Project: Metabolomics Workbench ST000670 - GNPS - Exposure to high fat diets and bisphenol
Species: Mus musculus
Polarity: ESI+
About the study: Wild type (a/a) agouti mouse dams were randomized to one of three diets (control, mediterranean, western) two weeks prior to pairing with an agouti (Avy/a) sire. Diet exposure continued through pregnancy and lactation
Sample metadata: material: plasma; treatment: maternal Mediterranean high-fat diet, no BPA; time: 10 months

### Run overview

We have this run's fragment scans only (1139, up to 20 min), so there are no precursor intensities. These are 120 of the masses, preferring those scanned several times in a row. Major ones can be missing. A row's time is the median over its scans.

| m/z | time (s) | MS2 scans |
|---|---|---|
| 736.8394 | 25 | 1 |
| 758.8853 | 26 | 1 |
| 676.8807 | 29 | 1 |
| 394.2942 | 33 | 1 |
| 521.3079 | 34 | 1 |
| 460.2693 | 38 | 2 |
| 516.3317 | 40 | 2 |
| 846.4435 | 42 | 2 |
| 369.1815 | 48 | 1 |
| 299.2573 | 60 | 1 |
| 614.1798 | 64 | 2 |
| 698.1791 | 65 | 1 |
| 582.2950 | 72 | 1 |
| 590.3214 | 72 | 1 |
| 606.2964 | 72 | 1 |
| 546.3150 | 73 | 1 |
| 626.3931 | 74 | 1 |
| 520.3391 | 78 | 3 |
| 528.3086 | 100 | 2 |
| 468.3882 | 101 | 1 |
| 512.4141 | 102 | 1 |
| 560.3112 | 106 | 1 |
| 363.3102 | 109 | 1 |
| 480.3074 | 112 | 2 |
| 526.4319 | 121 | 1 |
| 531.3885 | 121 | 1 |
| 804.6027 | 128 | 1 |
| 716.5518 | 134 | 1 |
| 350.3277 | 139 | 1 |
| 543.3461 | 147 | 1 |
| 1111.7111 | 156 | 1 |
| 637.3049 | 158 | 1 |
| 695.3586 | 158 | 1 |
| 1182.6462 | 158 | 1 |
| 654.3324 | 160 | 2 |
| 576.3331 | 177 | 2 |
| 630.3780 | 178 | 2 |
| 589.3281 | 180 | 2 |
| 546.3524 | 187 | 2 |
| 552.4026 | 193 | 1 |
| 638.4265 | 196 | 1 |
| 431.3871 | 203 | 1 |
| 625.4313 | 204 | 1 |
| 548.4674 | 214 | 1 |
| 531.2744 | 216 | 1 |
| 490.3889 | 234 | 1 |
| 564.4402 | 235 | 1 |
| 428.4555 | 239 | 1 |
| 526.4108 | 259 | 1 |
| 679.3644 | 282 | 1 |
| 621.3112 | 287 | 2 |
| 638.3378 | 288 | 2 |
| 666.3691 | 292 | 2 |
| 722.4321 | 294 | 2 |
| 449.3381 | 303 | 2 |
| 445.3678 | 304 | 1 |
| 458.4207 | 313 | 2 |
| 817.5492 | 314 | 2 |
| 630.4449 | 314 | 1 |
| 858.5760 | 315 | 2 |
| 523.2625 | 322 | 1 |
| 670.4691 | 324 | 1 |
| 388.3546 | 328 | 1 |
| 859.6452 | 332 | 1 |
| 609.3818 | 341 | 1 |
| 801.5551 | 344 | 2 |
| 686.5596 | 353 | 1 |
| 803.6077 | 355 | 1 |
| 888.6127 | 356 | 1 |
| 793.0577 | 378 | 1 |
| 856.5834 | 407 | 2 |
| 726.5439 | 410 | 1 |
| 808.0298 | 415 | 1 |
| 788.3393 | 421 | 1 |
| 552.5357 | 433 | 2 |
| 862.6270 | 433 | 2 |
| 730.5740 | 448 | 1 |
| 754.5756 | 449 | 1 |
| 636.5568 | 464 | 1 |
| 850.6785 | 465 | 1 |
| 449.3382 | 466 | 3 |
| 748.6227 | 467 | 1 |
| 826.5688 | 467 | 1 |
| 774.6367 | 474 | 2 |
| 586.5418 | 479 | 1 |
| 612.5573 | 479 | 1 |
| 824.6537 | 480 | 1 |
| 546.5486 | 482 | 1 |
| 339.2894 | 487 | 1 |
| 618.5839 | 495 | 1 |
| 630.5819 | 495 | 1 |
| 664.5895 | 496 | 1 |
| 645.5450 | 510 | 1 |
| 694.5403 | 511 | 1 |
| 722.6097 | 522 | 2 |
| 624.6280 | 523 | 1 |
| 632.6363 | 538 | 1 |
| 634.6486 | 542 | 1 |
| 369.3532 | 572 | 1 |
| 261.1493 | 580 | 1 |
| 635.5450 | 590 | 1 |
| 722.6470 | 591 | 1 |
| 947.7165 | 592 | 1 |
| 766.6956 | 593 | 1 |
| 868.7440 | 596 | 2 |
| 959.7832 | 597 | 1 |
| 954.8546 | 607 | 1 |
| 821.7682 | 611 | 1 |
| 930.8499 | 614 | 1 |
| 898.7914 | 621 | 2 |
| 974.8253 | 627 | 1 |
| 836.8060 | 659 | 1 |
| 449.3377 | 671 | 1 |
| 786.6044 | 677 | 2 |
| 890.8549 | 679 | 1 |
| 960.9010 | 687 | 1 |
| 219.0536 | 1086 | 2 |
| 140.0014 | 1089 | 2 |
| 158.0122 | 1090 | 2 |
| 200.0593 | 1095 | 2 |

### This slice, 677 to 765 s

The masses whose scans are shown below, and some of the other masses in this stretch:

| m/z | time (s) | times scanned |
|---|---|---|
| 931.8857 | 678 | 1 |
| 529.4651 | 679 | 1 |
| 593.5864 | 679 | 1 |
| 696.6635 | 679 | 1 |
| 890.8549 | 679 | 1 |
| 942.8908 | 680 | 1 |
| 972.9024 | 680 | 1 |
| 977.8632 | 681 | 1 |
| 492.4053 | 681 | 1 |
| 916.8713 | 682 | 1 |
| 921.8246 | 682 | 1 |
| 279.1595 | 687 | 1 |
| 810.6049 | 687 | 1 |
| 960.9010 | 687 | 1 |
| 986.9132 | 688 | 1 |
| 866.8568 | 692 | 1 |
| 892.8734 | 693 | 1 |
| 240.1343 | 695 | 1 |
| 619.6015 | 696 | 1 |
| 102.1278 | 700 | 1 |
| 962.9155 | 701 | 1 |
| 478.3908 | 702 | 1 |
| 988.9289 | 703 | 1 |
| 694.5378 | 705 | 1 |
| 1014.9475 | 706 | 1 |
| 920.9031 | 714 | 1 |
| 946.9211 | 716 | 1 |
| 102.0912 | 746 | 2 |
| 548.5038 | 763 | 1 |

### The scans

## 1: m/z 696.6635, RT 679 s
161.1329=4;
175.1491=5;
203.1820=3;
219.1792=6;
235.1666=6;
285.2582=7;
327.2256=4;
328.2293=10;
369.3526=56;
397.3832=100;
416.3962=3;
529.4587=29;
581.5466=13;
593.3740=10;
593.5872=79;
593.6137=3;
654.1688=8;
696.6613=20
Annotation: Composition C47H86NO2+; not identified further. This scan alone may not settle the call. (p = 0.92).
Peak assignments: m/z 161.1329 C12H17+; m/z 175.1491 C13H19+; m/z 285.2582 C21H33+; m/z 369.3526 C27H45+; m/z 397.3832 C29H49+; m/z 696.6613 C47H86NO2+ precursor

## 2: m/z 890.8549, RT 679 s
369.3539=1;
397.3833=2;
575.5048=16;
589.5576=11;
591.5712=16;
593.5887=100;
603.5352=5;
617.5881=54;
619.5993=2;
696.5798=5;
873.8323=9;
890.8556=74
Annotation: Best ion formula, uncertain: C57H112NO5+.
Peak assignments: m/z 589.5576 C39H73O3+; m/z 591.5712 C39H75O3+; m/z 593.5887 C39H77O3+; m/z 617.5881 C41H77O3+; m/z 873.8323 C57H109O5+ (loss of NH3); m/z 890.8556 C57H112NO5+ precursor

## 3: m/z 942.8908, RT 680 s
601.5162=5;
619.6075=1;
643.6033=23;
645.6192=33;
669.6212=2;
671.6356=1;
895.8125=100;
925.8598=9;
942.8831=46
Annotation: Composition C61H116NO5+; not identified further.

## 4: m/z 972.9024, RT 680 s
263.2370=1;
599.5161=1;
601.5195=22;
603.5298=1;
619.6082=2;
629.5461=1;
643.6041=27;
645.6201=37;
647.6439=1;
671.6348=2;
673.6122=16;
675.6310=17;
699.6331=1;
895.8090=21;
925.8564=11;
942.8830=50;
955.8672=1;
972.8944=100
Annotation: Composition C62H118NO6+; not identified further. (p = 0.96).
Peak assignments: m/z 601.5195 C39H69O4+; m/z 643.6041 C43H79O3+; m/z 645.6201 C43H81O3+; m/z 671.6348 C45H83O3+; m/z 673.6122 C44H81O4+; m/z 675.6310 C44H83O4+; m/z 895.8090 C59H107O5+; m/z 925.8564 C61H113O5+ (loss of CH5NO); m/z 942.8830 C61H116NO5+ (loss of CH2O); m/z 972.8944 C62H118NO6+ precursor

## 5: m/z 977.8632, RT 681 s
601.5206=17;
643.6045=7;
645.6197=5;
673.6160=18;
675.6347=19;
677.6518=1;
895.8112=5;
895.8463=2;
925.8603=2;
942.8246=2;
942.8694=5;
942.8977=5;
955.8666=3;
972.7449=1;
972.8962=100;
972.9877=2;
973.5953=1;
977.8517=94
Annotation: Best ion formula, uncertain: C62H114NaO6+. This ion alone may not settle the call.

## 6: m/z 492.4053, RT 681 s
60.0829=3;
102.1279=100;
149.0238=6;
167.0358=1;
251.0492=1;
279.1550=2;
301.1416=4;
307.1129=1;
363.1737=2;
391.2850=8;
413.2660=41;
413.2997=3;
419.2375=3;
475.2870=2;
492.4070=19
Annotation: Best ion formula, uncertain: C30H54NO4+. This scan alone may not settle the call. (p = 0.72).
Peak assignments: m/z 102.1279 C6H16N+; m/z 149.0238 C8H5O3+; m/z 391.2850 C24H39O4+; m/z 492.4070 C30H54NO4+ precursor

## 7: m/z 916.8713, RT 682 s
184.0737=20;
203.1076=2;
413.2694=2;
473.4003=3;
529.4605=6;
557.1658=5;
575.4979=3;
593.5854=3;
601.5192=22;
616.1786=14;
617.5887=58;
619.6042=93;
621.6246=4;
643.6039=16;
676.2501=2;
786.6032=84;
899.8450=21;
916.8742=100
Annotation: Best ion formula, uncertain: C59H114NO5+.
Peak assignments: m/z 617.5887 C41H77O3+; m/z 619.6042 C41H79O3+; m/z 621.6246 C41H81O3+; m/z 643.6039 C43H79O3+; m/z 899.8450 C59H111O5+ (loss of NH3); m/z 916.8742 C59H114NO5+ precursor

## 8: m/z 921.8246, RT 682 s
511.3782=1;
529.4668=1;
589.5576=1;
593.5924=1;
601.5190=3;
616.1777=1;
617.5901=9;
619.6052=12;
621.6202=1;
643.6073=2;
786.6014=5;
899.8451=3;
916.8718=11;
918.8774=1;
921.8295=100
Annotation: Best ion formula, uncertain: C59H110NaO5+.
Peak assignments: m/z 511.3782 C31H52NaO4+; m/z 529.4668 C35H61O3+; m/z 593.5924 C39H77O3+; m/z 621.6202 C41H81O3+; m/z 921.8295 C59H110NaO5+ precursor

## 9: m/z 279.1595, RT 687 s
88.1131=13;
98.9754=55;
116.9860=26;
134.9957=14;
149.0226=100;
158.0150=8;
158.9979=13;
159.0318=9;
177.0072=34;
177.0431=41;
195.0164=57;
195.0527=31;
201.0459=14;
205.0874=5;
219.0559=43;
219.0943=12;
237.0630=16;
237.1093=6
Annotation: Likely formula C16H22O4 ([M+H]+, ion C16H23O4+). Some main peaks are unassigned, so the spectrum may be mixed.

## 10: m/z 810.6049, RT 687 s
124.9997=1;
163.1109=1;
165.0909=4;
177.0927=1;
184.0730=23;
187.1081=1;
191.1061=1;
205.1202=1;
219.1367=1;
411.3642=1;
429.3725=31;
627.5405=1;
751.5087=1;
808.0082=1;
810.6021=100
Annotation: Level 3: PC 38:4 | C46H84NO8P | [M+H]+. Sum composition; the individual chains are not resolved.
Peak assignments: m/z 165.0909 C10H13O2+; m/z 184.0730 C5H15NO4P+; m/z 429.3725 C29H49O2+; m/z 810.6021 C46H85NO8P+ precursor

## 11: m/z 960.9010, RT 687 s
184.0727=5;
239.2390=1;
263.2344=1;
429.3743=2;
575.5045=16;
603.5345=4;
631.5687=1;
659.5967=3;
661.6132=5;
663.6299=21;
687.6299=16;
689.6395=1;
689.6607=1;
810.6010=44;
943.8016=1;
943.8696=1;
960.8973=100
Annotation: Lipid: TG 58:2 (C61H114O6, [M+NH4]+).
Peak assignments: m/z 429.3743 C29H49O2+; m/z 575.5045 C37H67O4+; m/z 603.5345 C39H71O4+; m/z 659.5967 C43H79O4+; m/z 661.6132 C43H81O4+; m/z 663.6299 C43H83O4+; m/z 687.6299 C45H83O4+; m/z 960.8973 C61H118NO6+ precursor

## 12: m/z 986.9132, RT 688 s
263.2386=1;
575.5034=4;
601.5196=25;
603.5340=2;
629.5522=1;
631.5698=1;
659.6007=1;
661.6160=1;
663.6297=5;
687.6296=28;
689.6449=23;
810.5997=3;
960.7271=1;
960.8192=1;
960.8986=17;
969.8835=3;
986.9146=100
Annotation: Composition C63H120NO6+; not identified further. (p = 0.99).
Peak assignments: m/z 575.5034 C37H67O4+; m/z 601.5196 C39H69O4+; m/z 603.5340 C39H71O4+; m/z 659.6007 C43H79O4+; m/z 661.6160 C43H81O4+; m/z 663.6297 C43H83O4+; m/z 687.6296 C45H83O4+; m/z 689.6449 C45H85O4+; m/z 960.8986 C61H118NO6+ (loss of C2H2); m/z 969.8835 C63H117O6+ (loss of NH3); m/z 986.9146 C63H120NO6+ precursor

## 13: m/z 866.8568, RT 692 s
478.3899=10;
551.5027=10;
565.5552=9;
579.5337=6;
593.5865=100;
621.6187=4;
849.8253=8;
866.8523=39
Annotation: Best ion formula, uncertain: C55H112NO5+.
Peak assignments: m/z 565.5552 C37H73O3+; m/z 593.5865 C39H77O3+; m/z 621.6187 C41H81O3+; m/z 849.8253 C55H109O5+ (loss of NH3); m/z 866.8523 C55H112NO5+ precursor

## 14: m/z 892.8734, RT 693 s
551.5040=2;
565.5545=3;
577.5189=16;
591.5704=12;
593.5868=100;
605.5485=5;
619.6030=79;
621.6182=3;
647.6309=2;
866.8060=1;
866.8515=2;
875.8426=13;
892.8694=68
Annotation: Best ion formula, uncertain: C57H114NO5+.
Peak assignments: m/z 591.5704 C39H75O3+; m/z 593.5868 C39H77O3+; m/z 619.6030 C41H79O3+; m/z 875.8426 C57H111O5+ (loss of NH3); m/z 892.8694 C57H114NO5+ precursor

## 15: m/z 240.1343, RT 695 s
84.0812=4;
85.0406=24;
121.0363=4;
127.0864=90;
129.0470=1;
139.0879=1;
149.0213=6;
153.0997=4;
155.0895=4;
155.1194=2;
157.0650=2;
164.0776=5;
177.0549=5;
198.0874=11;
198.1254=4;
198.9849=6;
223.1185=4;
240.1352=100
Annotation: Best ion formula, uncertain: C11H18N3O3+. (p = 0.59).
Peak assignments: m/z 84.0812 C5H10N+; m/z 85.0406 C3H5N2O+; m/z 127.0864 C6H11N2O+; m/z 198.0874 C8H12N3O3+ (loss of C3H6); m/z 240.1352 C11H18N3O3+ precursor

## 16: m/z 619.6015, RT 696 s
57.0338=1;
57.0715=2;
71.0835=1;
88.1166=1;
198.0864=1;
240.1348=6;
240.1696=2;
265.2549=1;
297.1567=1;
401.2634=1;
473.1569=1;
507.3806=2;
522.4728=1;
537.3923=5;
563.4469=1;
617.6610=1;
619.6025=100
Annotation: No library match. No formula scored well. Fragments with one fitting formula: 57.0715 C4H9+, 57.0338 C3H5O+.

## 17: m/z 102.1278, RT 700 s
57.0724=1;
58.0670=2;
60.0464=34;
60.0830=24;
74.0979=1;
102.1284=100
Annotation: Best ion formula, uncertain: C6H16N+.

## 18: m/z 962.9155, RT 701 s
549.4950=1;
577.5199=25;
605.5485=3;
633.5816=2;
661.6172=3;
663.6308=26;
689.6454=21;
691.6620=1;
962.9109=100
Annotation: Lipid: TG 58:1 (C61H116O6, [M+NH4]+).
Peak assignments: m/z 577.5199 C37H69O4+; m/z 605.5485 C39H73O4+; m/z 633.5816 C41H77O4+; m/z 661.6172 C43H81O4+; m/z 663.6308 C43H83O4+; m/z 689.6454 C45H85O4+; m/z 691.6620 C45H87O4+; m/z 962.9109 C61H120NO6+ precursor

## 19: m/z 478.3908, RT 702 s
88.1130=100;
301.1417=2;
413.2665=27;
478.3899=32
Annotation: Composition C29H52NO4+; not identified further. This scan alone may not settle the call. (p = 0.91).
Peak assignments: m/z 88.1130 C5H14N+; m/z 478.3899 C29H52NO4+ precursor

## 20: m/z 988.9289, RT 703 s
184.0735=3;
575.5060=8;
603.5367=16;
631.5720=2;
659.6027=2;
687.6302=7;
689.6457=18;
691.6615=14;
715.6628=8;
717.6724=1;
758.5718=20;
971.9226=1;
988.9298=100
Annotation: Level 3: TG 60:2 | C63H118O6 | [M+NH4]+.
Peak assignments: m/z 575.5060 C37H67O4+; m/z 603.5367 C39H71O4+; m/z 631.5720 C41H75O4+; m/z 659.6027 C43H79O4+; m/z 687.6302 C45H83O4+; m/z 689.6457 C45H85O4+; m/z 691.6615 C45H87O4+; m/z 715.6628 C47H87O4+; m/z 988.9298 C63H122NO6+ precursor

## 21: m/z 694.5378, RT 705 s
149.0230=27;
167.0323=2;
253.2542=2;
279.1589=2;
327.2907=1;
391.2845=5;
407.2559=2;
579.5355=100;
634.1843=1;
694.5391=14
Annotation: Composition C37H77NO8P+; not identified further.

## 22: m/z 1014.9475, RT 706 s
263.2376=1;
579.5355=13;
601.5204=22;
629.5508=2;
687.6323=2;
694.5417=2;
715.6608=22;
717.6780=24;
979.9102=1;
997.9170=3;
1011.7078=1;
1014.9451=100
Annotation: Lipid: TG 62:3 (C65H120O6, [M+NH4]+).
Peak assignments: m/z 579.5355 C37H71O4+; m/z 601.5204 C39H69O4+; m/z 629.5508 C41H73O4+; m/z 687.6323 C45H83O4+; m/z 715.6608 C47H87O4+; m/z 717.6780 C47H89O4+; m/z 997.9170 C65H121O6+ (loss of NH3); m/z 1014.9451 C65H124NO6+ precursor

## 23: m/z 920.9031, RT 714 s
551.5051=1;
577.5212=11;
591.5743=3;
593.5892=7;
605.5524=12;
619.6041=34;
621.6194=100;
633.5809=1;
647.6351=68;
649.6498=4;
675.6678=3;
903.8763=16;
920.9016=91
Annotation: Best ion formula, uncertain: C59H118NO5+.
Peak assignments: m/z 593.5892 C39H77O3+; m/z 619.6041 C41H79O3+; m/z 621.6194 C41H81O3+; m/z 647.6351 C43H83O3+; m/z 903.8763 C59H115O5+ (loss of NH3); m/z 920.9016 C59H118NO5+ precursor

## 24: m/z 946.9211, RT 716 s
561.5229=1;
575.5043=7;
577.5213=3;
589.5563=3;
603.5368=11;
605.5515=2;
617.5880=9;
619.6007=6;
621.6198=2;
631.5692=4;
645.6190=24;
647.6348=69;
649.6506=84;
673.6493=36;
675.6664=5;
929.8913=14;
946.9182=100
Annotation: Best ion formula, uncertain: C61H120NO5+.
Peak assignments: m/z 617.5880 C41H77O3+; m/z 619.6007 C41H79O3+; m/z 645.6190 C43H81O3+; m/z 647.6348 C43H83O3+; m/z 649.6506 C43H85O3+; m/z 673.6493 C45H85O3+; m/z 675.6664 C45H87O3+; m/z 929.8913 C61H117O5+ (loss of NH3); m/z 946.9182 C61H120NO5+ precursor

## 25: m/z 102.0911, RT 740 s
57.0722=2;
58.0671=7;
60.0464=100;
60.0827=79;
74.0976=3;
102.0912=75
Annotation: Best ion formula, uncertain: C5H12NO+.

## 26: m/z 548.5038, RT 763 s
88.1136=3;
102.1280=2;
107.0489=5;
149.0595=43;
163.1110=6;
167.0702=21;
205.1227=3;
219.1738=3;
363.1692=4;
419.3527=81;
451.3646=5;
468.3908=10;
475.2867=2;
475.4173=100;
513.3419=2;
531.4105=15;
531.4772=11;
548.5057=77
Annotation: Likely Irganox 1076, CCCCCCCCCCCCCCCCCCOC(=O)CCc1cc(C(C)(C)C)c(O)c(C(C)(C)C)c1 or a close isomer (C35H62O3, [M+NH4]+). (p = 0.86).
Peak assignments: m/z 107.0489 C7H7O+; m/z 149.0595 C9H9O2+; m/z 163.1110 C11H15O+; m/z 167.0702 C9H11O3+; m/z 419.3527 C27H47O3+; m/z 475.4173 C31H55O3+ (loss of C4H11N); m/z 531.4772 C35H63O3+ (loss of NH3); m/z 548.5057 C35H66NO3+ precursor
Structure candidates for C35H62O3 [M+NH4]+, most likely first: 0.38 Irganox 1076, CCCCCCCCCCCCCCCCCCOC(=O)CCc1cc(C(C)(C)C)c(O)c(C(C)(C)C)c1; 0.03 octadecyl 3-(2,3-ditert-butyl-4-hydroxyphenyl)propanoate, CCCCCCCCCCCCCCCCCCOC(=O)CCc1ccc(O)c(C(C)(C)C)c1C(C)(C)C; 0.59 not listed

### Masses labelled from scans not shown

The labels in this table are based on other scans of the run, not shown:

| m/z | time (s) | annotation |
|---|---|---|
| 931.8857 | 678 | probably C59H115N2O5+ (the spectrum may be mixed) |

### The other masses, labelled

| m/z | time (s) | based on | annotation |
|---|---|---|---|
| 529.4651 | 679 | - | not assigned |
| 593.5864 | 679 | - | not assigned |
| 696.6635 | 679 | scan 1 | probably C47H86NO2+ |
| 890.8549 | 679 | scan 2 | tentatively C57H112NO5+ |
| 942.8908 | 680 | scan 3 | probably C61H116NO5+ |
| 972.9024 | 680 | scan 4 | C62H118NO6+ |
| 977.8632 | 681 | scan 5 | tentatively C62H114NaO6+ |
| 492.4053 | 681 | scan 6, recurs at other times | tentatively C30H54NO4+ (perhaps background, or a peak's tail) |
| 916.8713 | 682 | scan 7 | tentatively C59H114NO5+ |
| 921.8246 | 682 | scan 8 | tentatively C59H110NaO5+ |
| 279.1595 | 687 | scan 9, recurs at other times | probably C16H22O4 [M+H]+ (the spectrum may be mixed) (perhaps background, or a peak's tail) |
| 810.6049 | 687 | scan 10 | PC 38:4, C46H84NO8P [M+H]+ |
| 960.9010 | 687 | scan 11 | TG 58:2, C61H114O6 [M+NH4]+ |
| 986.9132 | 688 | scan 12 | C63H120NO6+ |
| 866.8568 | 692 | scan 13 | tentatively C55H112NO5+ |
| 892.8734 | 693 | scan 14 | tentatively C57H114NO5+ |
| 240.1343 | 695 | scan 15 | tentatively C11H18N3O3+ |
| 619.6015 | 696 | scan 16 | not assigned |
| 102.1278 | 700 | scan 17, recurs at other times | tentatively C6H16N+ (perhaps background, or a peak's tail) |
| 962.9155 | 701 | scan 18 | TG 58:1, C61H116O6 [M+NH4]+ |
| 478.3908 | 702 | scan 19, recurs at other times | probably C29H52NO4+ (perhaps background, or a peak's tail) |
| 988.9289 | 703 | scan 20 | TG 60:2, C63H118O6 [M+NH4]+ |
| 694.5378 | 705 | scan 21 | probably C37H77NO8P+ |
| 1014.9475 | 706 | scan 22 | TG 62:3, C65H120O6 [M+NH4]+ |
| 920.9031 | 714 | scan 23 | tentatively C59H118NO5+ |
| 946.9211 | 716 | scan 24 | tentatively C61H120NO5+ |
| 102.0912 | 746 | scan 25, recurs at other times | tentatively C5H12NO+ (perhaps background, or a peak's tail) |
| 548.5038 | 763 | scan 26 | likely Irganox 1076 or an isomer, C35H62O3 [M+NH4]+, usually a lab contaminant |